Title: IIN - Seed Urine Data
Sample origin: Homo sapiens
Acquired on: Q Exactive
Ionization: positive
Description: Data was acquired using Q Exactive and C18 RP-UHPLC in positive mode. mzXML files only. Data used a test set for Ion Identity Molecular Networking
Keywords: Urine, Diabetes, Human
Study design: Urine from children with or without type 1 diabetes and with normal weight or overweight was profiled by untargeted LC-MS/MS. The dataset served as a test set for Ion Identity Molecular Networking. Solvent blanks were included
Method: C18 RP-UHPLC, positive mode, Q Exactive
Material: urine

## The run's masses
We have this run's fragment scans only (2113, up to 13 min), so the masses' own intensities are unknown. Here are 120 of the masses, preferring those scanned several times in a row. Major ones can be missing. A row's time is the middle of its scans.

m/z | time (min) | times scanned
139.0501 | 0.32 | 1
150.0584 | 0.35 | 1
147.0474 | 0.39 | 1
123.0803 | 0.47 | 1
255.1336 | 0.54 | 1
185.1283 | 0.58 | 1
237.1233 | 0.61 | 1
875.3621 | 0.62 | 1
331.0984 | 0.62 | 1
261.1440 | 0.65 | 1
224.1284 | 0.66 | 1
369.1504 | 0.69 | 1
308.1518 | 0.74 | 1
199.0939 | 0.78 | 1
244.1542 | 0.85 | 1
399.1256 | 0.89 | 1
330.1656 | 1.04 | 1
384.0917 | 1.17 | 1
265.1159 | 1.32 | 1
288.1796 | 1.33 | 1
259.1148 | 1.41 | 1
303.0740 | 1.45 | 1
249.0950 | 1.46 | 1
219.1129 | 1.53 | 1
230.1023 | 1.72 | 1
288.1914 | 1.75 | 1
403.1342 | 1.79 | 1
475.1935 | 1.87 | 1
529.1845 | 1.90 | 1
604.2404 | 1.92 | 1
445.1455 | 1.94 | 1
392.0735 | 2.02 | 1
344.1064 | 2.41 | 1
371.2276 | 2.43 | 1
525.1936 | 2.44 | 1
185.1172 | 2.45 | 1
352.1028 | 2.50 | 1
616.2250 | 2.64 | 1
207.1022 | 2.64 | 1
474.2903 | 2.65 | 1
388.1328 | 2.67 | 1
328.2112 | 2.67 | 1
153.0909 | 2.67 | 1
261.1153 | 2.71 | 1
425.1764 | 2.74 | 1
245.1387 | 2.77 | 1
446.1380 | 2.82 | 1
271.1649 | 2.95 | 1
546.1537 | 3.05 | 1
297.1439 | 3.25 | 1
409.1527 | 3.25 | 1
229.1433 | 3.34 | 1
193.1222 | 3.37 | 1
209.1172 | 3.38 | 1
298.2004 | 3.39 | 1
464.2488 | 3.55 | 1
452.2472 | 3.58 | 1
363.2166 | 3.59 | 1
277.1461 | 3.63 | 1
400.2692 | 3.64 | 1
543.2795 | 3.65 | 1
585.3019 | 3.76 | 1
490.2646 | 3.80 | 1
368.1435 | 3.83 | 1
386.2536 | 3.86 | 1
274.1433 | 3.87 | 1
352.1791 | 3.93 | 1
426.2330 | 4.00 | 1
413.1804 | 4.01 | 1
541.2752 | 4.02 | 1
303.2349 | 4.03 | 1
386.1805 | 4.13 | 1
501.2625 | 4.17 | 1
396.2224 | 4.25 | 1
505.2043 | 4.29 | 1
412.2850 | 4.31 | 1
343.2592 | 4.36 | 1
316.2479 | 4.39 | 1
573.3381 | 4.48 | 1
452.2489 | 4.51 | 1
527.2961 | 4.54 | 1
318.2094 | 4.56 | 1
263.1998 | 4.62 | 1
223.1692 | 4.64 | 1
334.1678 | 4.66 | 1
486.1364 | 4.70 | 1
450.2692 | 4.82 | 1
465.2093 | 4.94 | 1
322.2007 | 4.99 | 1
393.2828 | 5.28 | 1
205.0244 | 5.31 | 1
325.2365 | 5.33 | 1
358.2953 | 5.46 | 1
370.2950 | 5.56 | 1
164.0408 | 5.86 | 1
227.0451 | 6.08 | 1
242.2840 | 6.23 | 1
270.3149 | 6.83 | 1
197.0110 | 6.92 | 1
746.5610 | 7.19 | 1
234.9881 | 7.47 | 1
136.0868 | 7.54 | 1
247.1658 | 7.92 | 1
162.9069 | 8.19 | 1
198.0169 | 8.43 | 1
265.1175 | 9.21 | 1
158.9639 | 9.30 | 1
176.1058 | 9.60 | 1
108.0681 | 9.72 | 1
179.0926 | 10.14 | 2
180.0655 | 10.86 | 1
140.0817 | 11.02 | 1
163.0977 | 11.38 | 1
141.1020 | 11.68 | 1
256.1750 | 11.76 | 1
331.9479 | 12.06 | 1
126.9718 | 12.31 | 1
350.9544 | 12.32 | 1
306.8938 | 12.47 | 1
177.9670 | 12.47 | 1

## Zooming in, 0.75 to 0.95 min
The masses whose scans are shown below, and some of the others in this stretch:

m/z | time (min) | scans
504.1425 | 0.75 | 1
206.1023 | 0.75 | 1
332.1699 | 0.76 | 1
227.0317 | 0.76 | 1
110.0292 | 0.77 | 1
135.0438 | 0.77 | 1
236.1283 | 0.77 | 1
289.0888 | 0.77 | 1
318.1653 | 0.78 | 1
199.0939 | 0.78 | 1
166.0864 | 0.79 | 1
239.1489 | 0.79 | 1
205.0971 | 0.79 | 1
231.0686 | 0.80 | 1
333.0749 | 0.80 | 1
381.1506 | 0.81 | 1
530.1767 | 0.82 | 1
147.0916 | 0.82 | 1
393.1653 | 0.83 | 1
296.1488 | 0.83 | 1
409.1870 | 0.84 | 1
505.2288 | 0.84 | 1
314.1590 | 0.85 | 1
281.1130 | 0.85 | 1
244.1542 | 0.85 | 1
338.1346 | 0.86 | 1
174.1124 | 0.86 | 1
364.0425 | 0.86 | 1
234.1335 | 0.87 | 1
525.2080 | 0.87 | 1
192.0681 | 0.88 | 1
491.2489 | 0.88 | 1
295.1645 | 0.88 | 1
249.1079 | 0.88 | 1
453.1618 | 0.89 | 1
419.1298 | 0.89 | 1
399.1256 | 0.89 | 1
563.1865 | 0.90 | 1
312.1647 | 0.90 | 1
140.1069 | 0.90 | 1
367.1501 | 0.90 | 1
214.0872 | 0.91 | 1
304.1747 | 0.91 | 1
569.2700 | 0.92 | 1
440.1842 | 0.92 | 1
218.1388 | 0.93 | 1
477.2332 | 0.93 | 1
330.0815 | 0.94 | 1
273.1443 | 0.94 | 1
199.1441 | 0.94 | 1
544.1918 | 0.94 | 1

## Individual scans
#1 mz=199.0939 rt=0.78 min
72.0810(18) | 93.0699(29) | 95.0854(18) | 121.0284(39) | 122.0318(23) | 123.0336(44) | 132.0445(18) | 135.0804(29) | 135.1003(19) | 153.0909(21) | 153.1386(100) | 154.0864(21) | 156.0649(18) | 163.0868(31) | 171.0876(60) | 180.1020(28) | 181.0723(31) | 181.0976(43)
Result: Fragments with one fitting formula: 171.0876 C6H11N4O2+, 154.0864 C8H12NO2+.

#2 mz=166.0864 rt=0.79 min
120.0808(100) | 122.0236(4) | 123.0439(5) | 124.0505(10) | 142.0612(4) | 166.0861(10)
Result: Composition C9H12NO2+; not identified further. (p = 1.00).
Fragment ions:
m/z 166.0861 C9H12NO2+ precursor
m/z 123.0439 C7H7O2+
m/z 122.0236 C6H4NO2+
m/z 120.0808 C8H10N+

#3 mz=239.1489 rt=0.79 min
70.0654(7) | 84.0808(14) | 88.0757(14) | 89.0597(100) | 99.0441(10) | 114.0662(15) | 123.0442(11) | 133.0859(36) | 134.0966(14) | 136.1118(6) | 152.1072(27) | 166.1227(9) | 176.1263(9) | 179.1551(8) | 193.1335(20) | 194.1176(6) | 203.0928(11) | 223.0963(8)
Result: Fragments with one fitting formula: 166.1227 C10H16NO+, 152.1072 C9H14NO+, 136.1118 C9H14N+, 134.0966 C9H12N+, 133.0859 C6H13O3+, 114.0662 C4H8N3O+, 89.0597 C4H9O2+, 88.0757 C4H10NO+, 84.0808 C5H10N+, 70.0654 C4H8N+.

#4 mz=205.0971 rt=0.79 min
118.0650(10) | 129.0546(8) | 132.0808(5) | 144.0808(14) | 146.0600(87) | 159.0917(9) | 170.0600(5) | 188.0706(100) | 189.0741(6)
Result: Putatively Tryptophan (C11H12N2O2, [M+H]+): c1ccc2c(CC(N)C(=O)O)c[nH]c2c1 Ambiguous: O=C(O)CNCc1c[nH]c2ccccc12 fits too.
Fragment ions:
m/z 188.0706 C11H10NO2+
m/z 170.0600 C11H8NO+
m/z 159.0917 C10H11N2+
m/z 146.0600 C9H8NO+
m/z 144.0808 C10H10N+
m/z 132.0808 C9H10N+
m/z 118.0650 C8H8N+

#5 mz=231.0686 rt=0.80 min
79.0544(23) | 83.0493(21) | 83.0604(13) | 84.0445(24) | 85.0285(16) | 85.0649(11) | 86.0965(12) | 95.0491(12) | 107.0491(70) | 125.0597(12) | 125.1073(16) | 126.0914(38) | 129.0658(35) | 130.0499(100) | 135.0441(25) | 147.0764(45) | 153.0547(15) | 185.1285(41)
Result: Fragments with one fitting formula: 153.0547 C8H9O3+, 125.0597 C7H9O2+, 107.0491 C7H7O+, 95.0491 C6H7O+, 85.0649 C5H9O+, 85.0285 C4H5O2+, 83.0493 C5H7O+, 79.0544 C6H7+.

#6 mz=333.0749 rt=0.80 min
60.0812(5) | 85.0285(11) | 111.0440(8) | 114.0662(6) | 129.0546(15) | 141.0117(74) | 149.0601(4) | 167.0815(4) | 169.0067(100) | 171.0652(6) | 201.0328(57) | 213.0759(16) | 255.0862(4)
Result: [M+H]+ of C12H16N2O7S, probably COC(=O)Cc1cn(C2OC(CO)C(O)C2O)c(=S)[nH]c1=O. (p = 0.73).
Possible structures (probability):
COC(=O)Cc1cn(C2OC(CO)C(O)C2O)c(=S)[nH]c1=O as [M+H]+ 0.73
COC(=O)CSc1[nH]c(=O)cc[n+]1C1OC(CO)C(O)C1O as [M+H]+ 0.04
none of these 0.23
Fragment ions:
m/z 255.0862 C12H15O6+
m/z 213.0759 C10H13O5+
m/z 201.0328 C7H9N2O3S+ (piece *n1cc(CC(=O)OC)c(=O)[nH]c1=S)
m/z 171.0652 C8H11O4+
m/z 169.0067 C6H5N2O2S+
m/z 167.0815 C8H11N2O2+
m/z 149.0601 C9H9O2+
m/z 141.0117 C5H5N2OS+
m/z 129.0546 C6H9O3+
m/z 111.0440 C6H7O2+
m/z 85.0285 C4H5O2+
m/z 60.0812 C3H10N+

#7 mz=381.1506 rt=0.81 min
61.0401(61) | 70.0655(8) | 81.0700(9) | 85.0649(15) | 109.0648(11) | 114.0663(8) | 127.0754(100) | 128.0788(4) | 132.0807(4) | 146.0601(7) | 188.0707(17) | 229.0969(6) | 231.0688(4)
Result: Fragments with one fitting formula: 127.0754 C7H11O2+, 114.0663 C4H8N3O+, 109.0648 C7H9O+, 85.0649 C5H9O+, 81.0700 C6H9+, 70.0655 C4H8N+.

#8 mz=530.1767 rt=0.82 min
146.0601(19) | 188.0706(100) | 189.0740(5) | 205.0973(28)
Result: Formula candidates: C25H28N3O10+ 0.10.

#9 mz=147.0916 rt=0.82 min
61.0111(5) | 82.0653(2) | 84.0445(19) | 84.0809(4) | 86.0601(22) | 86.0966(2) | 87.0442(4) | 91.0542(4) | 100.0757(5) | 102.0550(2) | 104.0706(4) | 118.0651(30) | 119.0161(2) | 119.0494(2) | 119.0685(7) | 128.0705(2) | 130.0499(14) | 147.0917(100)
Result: Best ion formula, uncertain: C9H11N2+. A better scan would help confirm this.

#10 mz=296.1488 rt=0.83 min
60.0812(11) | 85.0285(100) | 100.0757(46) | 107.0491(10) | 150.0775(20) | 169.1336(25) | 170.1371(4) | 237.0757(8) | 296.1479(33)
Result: Ion C15H22NO5+, likely [M+H]+ of C15H21NO5; structure open. (p = 0.86).
Possible structures for C15H21NO5 [M+H]+ (probability):
4-hydroxyphenylacetoylcarnitine, C[N+](C)(C)CC(CC(=O)[O-])OC(=O)Cc1ccc(O)cc1 0.26
none of these 0.74
Fragment ions:
m/z 296.1479 C15H22NO5+ precursor
m/z 237.0757 C12H13O5+
m/z 107.0491 C7H7O+
m/z 100.0757 C5H10NO+
m/z 85.0285 C4H5O2+
m/z 60.0812 C3H10N+

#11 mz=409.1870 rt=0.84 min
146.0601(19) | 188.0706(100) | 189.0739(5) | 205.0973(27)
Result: Elutes with scan 4, and together they fit one molecule, C11H12N2O2, as [M+H]+ there and [2M+H]+ here. The ion is then C22H25N4O4+.
Fragment ions:
m/z 205.0973 C11H13N2O2+
m/z 188.0706 C11H10NO2+
m/z 146.0601 C9H8NO+

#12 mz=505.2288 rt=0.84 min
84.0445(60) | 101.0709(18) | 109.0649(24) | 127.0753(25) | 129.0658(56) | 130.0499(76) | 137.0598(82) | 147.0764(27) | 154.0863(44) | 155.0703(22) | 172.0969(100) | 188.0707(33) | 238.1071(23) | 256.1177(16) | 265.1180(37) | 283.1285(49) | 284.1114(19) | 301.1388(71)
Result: Ion C24H33N4O8+, likely [M+H]+ of C24H32N4O8; structure open. (p = 0.96).
Fragment ions:
m/z 301.1388 C13H21N2O6+
m/z 284.1114 C11H16N4O5+•
m/z 283.1285 C13H19N2O5+
m/z 265.1180 C13H17N2O4+
m/z 256.1177 C12H18NO5+
m/z 238.1071 C12H16NO4+
m/z 188.0707 C11H10NO2+
m/z 172.0969 C8H14NO3+
m/z 155.0703 C8H11O3+
m/z 154.0863 C8H12NO2+
m/z 147.0764 C5H11N2O3+
m/z 137.0598 C8H9O2+
m/z 130.0499 C5H8NO3+
m/z 129.0658 C5H9N2O2+
m/z 127.0753 C7H11O2+
m/z 109.0649 C7H9O+
m/z 101.0709 C4H9N2O+
m/z 84.0445 C4H6NO+

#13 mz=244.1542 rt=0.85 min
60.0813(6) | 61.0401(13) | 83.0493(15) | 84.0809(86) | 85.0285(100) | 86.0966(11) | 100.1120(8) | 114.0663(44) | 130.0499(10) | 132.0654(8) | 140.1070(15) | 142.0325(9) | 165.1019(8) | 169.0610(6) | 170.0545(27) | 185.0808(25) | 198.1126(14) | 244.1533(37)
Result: acylcarnitine; CAR 5:1; C12H21NO4; [M+H]+.
Fragment ions:
m/z 244.1533 C12H22NO4+ precursor
m/z 198.1126 C10H16NO3+
m/z 185.0808 C9H13O4+
m/z 140.1070 C8H14NO+
m/z 132.0654 C5H10NO3+
m/z 130.0499 C5H8NO3+
m/z 100.1120 C6H14N+
m/z 86.0966 C5H12N+
m/z 85.0285 C4H5O2+
m/z 84.0809 C5H10N+
m/z 83.0493 C5H7O+
m/z 60.0813 C3H10N+

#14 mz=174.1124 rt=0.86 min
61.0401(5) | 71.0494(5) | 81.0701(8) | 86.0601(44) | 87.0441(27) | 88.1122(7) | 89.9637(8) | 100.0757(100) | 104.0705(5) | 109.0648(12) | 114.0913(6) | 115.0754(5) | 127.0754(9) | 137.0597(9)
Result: Ion C8H16NO3+, likely [M+H]+ of C8H15NO3; structure open. (p = 0.95).
Fragment ions:
m/z 127.0754 C7H11O2+
m/z 115.0754 C6H11O2+
m/z 114.0913 C6H12NO+
m/z 109.0648 C7H9O+
m/z 104.0705 C4H10NO2+
m/z 100.0757 C5H10NO+
m/z 88.1122 C5H14N+
m/z 87.0441 C4H7O2+
m/z 86.0601 C4H8NO+
m/z 81.0701 C6H9+
m/z 71.0494 C4H7O+

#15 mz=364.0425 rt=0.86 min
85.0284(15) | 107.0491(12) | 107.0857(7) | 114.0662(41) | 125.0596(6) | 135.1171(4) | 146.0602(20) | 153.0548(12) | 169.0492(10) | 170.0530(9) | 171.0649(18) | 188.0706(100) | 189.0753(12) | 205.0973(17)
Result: Fragments with one fitting formula: 153.0548 C8H9O3+, 125.0596 C7H9O2+, 114.0662 C4H8N3O+, 107.0857 C8H11+, 107.0491 C7H7O+, 85.0284 C4H5O2+. Formula candidates: C15H14N3O4S2+ 0.30.

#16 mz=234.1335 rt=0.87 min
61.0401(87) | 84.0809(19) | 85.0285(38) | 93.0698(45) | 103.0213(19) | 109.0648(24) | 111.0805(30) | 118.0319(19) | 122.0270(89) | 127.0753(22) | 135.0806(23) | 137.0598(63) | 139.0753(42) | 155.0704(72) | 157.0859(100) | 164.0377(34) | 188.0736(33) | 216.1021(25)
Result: Ion C10H20NO5+, likely [M+NH4]+ of C10H16O5; structure open. A better scan would help confirm this. (p = 0.89).
Fragment ions:
m/z 157.0859 C8H13O3+
m/z 155.0704 C8H11O3+
m/z 139.0753 C8H11O2+
m/z 137.0598 C8H9O2+
m/z 135.0806 C9H11O+
m/z 127.0753 C7H11O2+
m/z 111.0805 C7H11O+
m/z 109.0648 C7H9O+
m/z 93.0698 C7H9+
m/z 85.0285 C4H5O2+

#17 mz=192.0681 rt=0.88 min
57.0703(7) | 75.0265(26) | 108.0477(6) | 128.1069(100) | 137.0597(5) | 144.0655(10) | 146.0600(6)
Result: Neutral losses: CH4S to 144.0655. Formula candidates: C7H14NO3S+ 0.85. Top candidate: [M+H]+ of C7H13NO3S. Assuming C7H14NO3S+: assigned ions: 144.0655 C6H10NO3+, 128.1069 C7H14NO+, 108.0477 C3H10NOS+, 75.0265 C3H7S+, 57.0703 C4H9+.

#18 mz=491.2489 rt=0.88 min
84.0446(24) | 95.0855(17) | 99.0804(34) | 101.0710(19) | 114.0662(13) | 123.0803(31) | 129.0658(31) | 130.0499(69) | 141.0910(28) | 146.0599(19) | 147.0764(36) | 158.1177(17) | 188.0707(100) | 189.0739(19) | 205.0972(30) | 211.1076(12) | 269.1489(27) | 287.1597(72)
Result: Ion C24H35N4O7+, likely [M+H]+ of C24H34N4O7; structure open. (p = 0.80).
Fragment ions:
m/z 287.1597 C13H23N2O5+
m/z 269.1489 C13H21N2O4+
m/z 211.1076 C10H15N2O3+
m/z 205.0972 C11H13N2O2+
m/z 188.0707 C11H10NO2+
m/z 158.1177 C8H16NO2+
m/z 147.0764 C5H11N2O3+
m/z 146.0599 C9H8NO+
m/z 141.0910 C8H13O2+
m/z 130.0499 C5H8NO3+
m/z 129.0658 C5H9N2O2+
m/z 123.0803 C8H11O+
m/z 114.0662 C4H8N3O+
m/z 101.0710 C4H9N2O+
m/z 99.0804 C6H11O+
m/z 95.0855 C7H11+
m/z 84.0446 C4H6NO+

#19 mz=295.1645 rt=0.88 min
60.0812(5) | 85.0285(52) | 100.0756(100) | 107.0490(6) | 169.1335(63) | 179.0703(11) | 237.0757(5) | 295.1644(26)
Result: Formula candidates: C15H23N2O4+ 0.89. Top candidate: [M+H]+ of C15H22N2O4. Assuming C15H23N2O4+: fragments: 179.0703 C10H11O3+, 169.1335 C9H17N2O+, 107.0490 C7H7O+, 100.0756 C5H10NO+, 85.0285 C4H5O2+, 60.0812 C3H10N+.

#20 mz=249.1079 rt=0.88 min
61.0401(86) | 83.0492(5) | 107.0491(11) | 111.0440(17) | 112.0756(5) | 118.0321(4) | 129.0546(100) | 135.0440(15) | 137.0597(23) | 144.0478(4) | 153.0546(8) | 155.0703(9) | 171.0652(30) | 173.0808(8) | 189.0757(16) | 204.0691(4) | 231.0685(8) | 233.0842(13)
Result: Ion C9H17N2O6+, likely [M+H]+ of C9H16N2O6; structure open. (p = 0.74).
Fragment ions:
m/z 189.0757 C8H13O5+
m/z 173.0808 C8H13O4+
m/z 171.0652 C8H11O4+
m/z 155.0703 C8H11O3+
m/z 153.0546 C8H9O3+
m/z 137.0597 C8H9O2+
m/z 135.0440 C8H7O2+
m/z 129.0546 C6H9O3+
m/z 112.0756 C6H10NO+
m/z 111.0440 C6H7O2+
m/z 107.0491 C7H7O+
m/z 83.0492 C5H7O+

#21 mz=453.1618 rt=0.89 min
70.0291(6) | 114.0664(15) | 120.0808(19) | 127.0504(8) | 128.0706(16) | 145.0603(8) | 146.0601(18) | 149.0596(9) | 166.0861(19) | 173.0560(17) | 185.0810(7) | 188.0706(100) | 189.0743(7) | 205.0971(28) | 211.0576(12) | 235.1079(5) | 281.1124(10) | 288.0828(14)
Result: Ion C19H25N4O9+, likely [M+H]+ of C19H24N4O9; structure open. (p = 0.97).
Possible structures for C19H24N4O9 [M+H]+ (probability):
NCC(=O)NC(CC(=O)O)C(=O)NC(CC(=O)O)C(=O)NC(Cc1ccccc1)C(=O)O (in silico) 0.07
NC(CC(=O)O)C(=O)NCC(=O)NC(CC(=O)O)C(=O)NC(Cc1ccccc1)C(=O)O (in silico) 0.04
none of these 0.89
Fragment ions:
m/z 288.0828 C10H14N3O7+
m/z 281.1124 C13H17N2O5+
m/z 235.1079 C12H15N2O3+
m/z 205.0971 C11H13N2O2+
m/z 188.0706 C11H10NO2+
m/z 185.0810 C9H13O4+
m/z 173.0560 C6H9N2O4+
m/z 166.0861 C9H12NO2+
m/z 149.0596 C9H9O2+
m/z 146.0601 C9H8NO+
m/z 145.0603 C5H9N2O3+
m/z 128.0706 C6H10NO2+
m/z 127.0504 C5H7N2O2+
m/z 120.0808 C8H10N+
m/z 114.0664 C4H8N3O+
m/z 70.0291 C3H4NO+

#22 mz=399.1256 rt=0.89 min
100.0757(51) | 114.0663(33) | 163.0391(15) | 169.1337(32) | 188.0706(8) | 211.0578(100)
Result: Fragments with one fitting formula: 169.1337 C9H17N2O+, 114.0663 C4H8N3O+, 100.0757 C5H10NO+.

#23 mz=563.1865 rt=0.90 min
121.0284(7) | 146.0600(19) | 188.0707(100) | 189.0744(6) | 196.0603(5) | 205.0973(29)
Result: Formula candidates: C26H31N2O12+ 0.45.

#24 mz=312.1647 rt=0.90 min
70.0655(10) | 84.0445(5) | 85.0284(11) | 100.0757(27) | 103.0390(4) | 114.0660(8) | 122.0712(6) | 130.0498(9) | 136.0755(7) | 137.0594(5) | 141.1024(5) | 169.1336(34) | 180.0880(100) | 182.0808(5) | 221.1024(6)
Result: Composition C12H26NO8+; not identified further. A better scan would help confirm this.

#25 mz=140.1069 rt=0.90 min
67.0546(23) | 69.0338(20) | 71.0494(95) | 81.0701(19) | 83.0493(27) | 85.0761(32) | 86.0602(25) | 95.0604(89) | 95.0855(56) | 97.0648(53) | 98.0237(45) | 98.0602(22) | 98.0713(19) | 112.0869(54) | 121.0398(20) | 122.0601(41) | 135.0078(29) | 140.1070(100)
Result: Best ion formula, uncertain: C8H14NO+.

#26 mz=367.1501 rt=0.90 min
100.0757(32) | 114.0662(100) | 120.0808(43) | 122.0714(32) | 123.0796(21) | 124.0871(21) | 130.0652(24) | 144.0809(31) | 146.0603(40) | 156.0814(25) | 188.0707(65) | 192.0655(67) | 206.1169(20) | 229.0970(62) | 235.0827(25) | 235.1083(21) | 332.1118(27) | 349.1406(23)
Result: Ion C17H23N2O7+, likely [M+H]+ of C17H22N2O7; structure open. (p = 0.79).
Fragment ions:
m/z 349.1406 C17H21N2O6+
m/z 332.1118 C17H18NO6+
m/z 235.1083 C12H15N2O3+
m/z 229.0970 C13H13N2O2+
m/z 206.1169 C12H16NO2+
m/z 192.0655 C10H10NO3+
m/z 188.0707 C11H10NO2+
m/z 156.0814 C11H10N+
m/z 146.0603 C9H8NO+
m/z 144.0809 C10H10N+
m/z 130.0652 C9H8N+
m/z 123.0796 C8H11O+
m/z 120.0808 C8H10N+
m/z 100.0757 C5H10NO+

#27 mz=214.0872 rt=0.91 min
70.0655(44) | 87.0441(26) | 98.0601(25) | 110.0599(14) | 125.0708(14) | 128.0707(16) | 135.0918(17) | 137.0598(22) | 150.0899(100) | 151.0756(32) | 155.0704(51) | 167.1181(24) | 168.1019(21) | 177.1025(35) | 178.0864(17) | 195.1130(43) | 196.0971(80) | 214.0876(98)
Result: Best ion formula, uncertain: C8H17NNaO2S+. This ion alone may not settle the call.

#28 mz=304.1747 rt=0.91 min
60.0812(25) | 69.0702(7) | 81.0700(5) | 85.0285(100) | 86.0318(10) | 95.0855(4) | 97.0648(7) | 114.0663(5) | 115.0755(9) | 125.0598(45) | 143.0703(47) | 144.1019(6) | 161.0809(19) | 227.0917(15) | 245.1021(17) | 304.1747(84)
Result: [M+H]+ of CAR 7:1;O2, C14H25NO6 (rule-based lipid annotation).
Fragment ions:
m/z 304.1747 C14H26NO6+ precursor
m/z 245.1021 C11H17O6+
m/z 227.0917 C11H15O5+
m/z 161.0809 C7H13O4+
m/z 144.1019 C7H14NO2+
m/z 143.0703 C7H11O3+
m/z 125.0598 C7H9O2+
m/z 115.0755 C6H11O2+
m/z 97.0648 C6H9O+
m/z 95.0855 C7H11+
m/z 85.0285 C4H5O2+
m/z 81.0700 C6H9+
m/z 69.0702 C5H9+
m/z 60.0812 C3H10N+

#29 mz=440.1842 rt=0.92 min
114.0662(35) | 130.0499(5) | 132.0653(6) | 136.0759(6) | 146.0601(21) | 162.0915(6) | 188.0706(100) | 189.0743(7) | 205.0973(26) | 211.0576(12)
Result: Fragments with one fitting formula: 136.0759 C8H10NO+, 132.0653 C5H10NO3+, 130.0499 C5H8NO3+, 114.0662 C4H8N3O+. Formula candidates: C20H30N3O6S+ 0.48.

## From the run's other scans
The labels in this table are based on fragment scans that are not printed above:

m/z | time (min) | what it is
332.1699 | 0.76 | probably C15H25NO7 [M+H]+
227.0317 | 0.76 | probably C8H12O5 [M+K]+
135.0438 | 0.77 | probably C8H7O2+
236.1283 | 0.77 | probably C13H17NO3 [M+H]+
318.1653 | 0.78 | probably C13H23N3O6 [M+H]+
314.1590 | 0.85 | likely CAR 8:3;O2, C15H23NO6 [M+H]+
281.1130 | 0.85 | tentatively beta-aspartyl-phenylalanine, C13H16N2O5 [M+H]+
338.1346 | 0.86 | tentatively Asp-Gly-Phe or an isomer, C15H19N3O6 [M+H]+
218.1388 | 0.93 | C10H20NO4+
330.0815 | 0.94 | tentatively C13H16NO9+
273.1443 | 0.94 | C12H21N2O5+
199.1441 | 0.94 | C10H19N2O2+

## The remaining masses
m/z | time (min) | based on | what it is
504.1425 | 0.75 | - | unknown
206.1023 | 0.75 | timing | probably [M+NH4]+ of the molecule that gives 227.0317 (C8H12O5)
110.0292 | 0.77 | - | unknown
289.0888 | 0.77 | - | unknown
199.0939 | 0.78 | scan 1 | unknown
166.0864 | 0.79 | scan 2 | C9H12NO2+
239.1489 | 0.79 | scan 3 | unknown
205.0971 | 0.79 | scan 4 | putatively Tryptophan or an isomer, C11H12N2O2 [M+H]+
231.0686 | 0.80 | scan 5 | unknown
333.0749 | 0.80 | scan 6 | likely COC(=O)Cc1cn(C2OC(CO)C(O)C2O)c(=S)[nH]c1=O, C12H16N2O7S [M+H]+
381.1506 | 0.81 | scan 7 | unknown
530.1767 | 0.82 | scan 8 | unknown
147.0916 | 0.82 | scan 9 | tentatively C9H11N2+
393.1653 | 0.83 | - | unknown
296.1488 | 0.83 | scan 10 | probably C15H21NO5 [M+H]+
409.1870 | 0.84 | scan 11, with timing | probably [2M+H]+ of the molecule that gives 205.0971 (putatively Tryptophan or an isomer)
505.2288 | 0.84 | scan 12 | probably C24H32N4O8 [M+H]+
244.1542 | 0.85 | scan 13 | CAR 5:1, C12H21NO4 [M+H]+
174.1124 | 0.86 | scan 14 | probably C8H15NO3 [M+H]+
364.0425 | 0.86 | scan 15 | unknown
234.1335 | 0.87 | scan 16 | probably C10H16O5 [M+NH4]+
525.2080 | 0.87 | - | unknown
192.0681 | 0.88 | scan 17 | unknown
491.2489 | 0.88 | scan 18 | probably C24H34N4O7 [M+H]+
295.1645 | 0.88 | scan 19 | unknown
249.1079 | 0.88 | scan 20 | probably C9H16N2O6 [M+H]+
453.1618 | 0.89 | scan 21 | probably C19H24N4O9 [M+H]+
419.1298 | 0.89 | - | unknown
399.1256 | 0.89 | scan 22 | unknown
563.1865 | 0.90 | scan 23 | unknown
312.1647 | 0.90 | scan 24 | probably C12H26NO8+
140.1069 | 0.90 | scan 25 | tentatively C8H14NO+
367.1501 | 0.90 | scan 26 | probably C17H22N2O7 [M+H]+
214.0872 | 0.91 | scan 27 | tentatively C8H17NNaO2S+
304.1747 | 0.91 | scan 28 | CAR 7:1;O2, C14H25NO6 [M+H]+
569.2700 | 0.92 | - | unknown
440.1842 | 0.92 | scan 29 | unknown
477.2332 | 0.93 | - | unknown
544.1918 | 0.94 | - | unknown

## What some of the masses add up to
- At 0.76 min, 2 masses probably come from one molecule, C8H12O5: 227.0317 [M+K]+ and 206.1023 [M+NH4]+.
- At 0.79 min, 2 masses probably come from one molecule, putatively Tryptophan or an isomer (C11H12N2O2): 205.0971 [M+H]+ and 409.1870 [2M+H]+.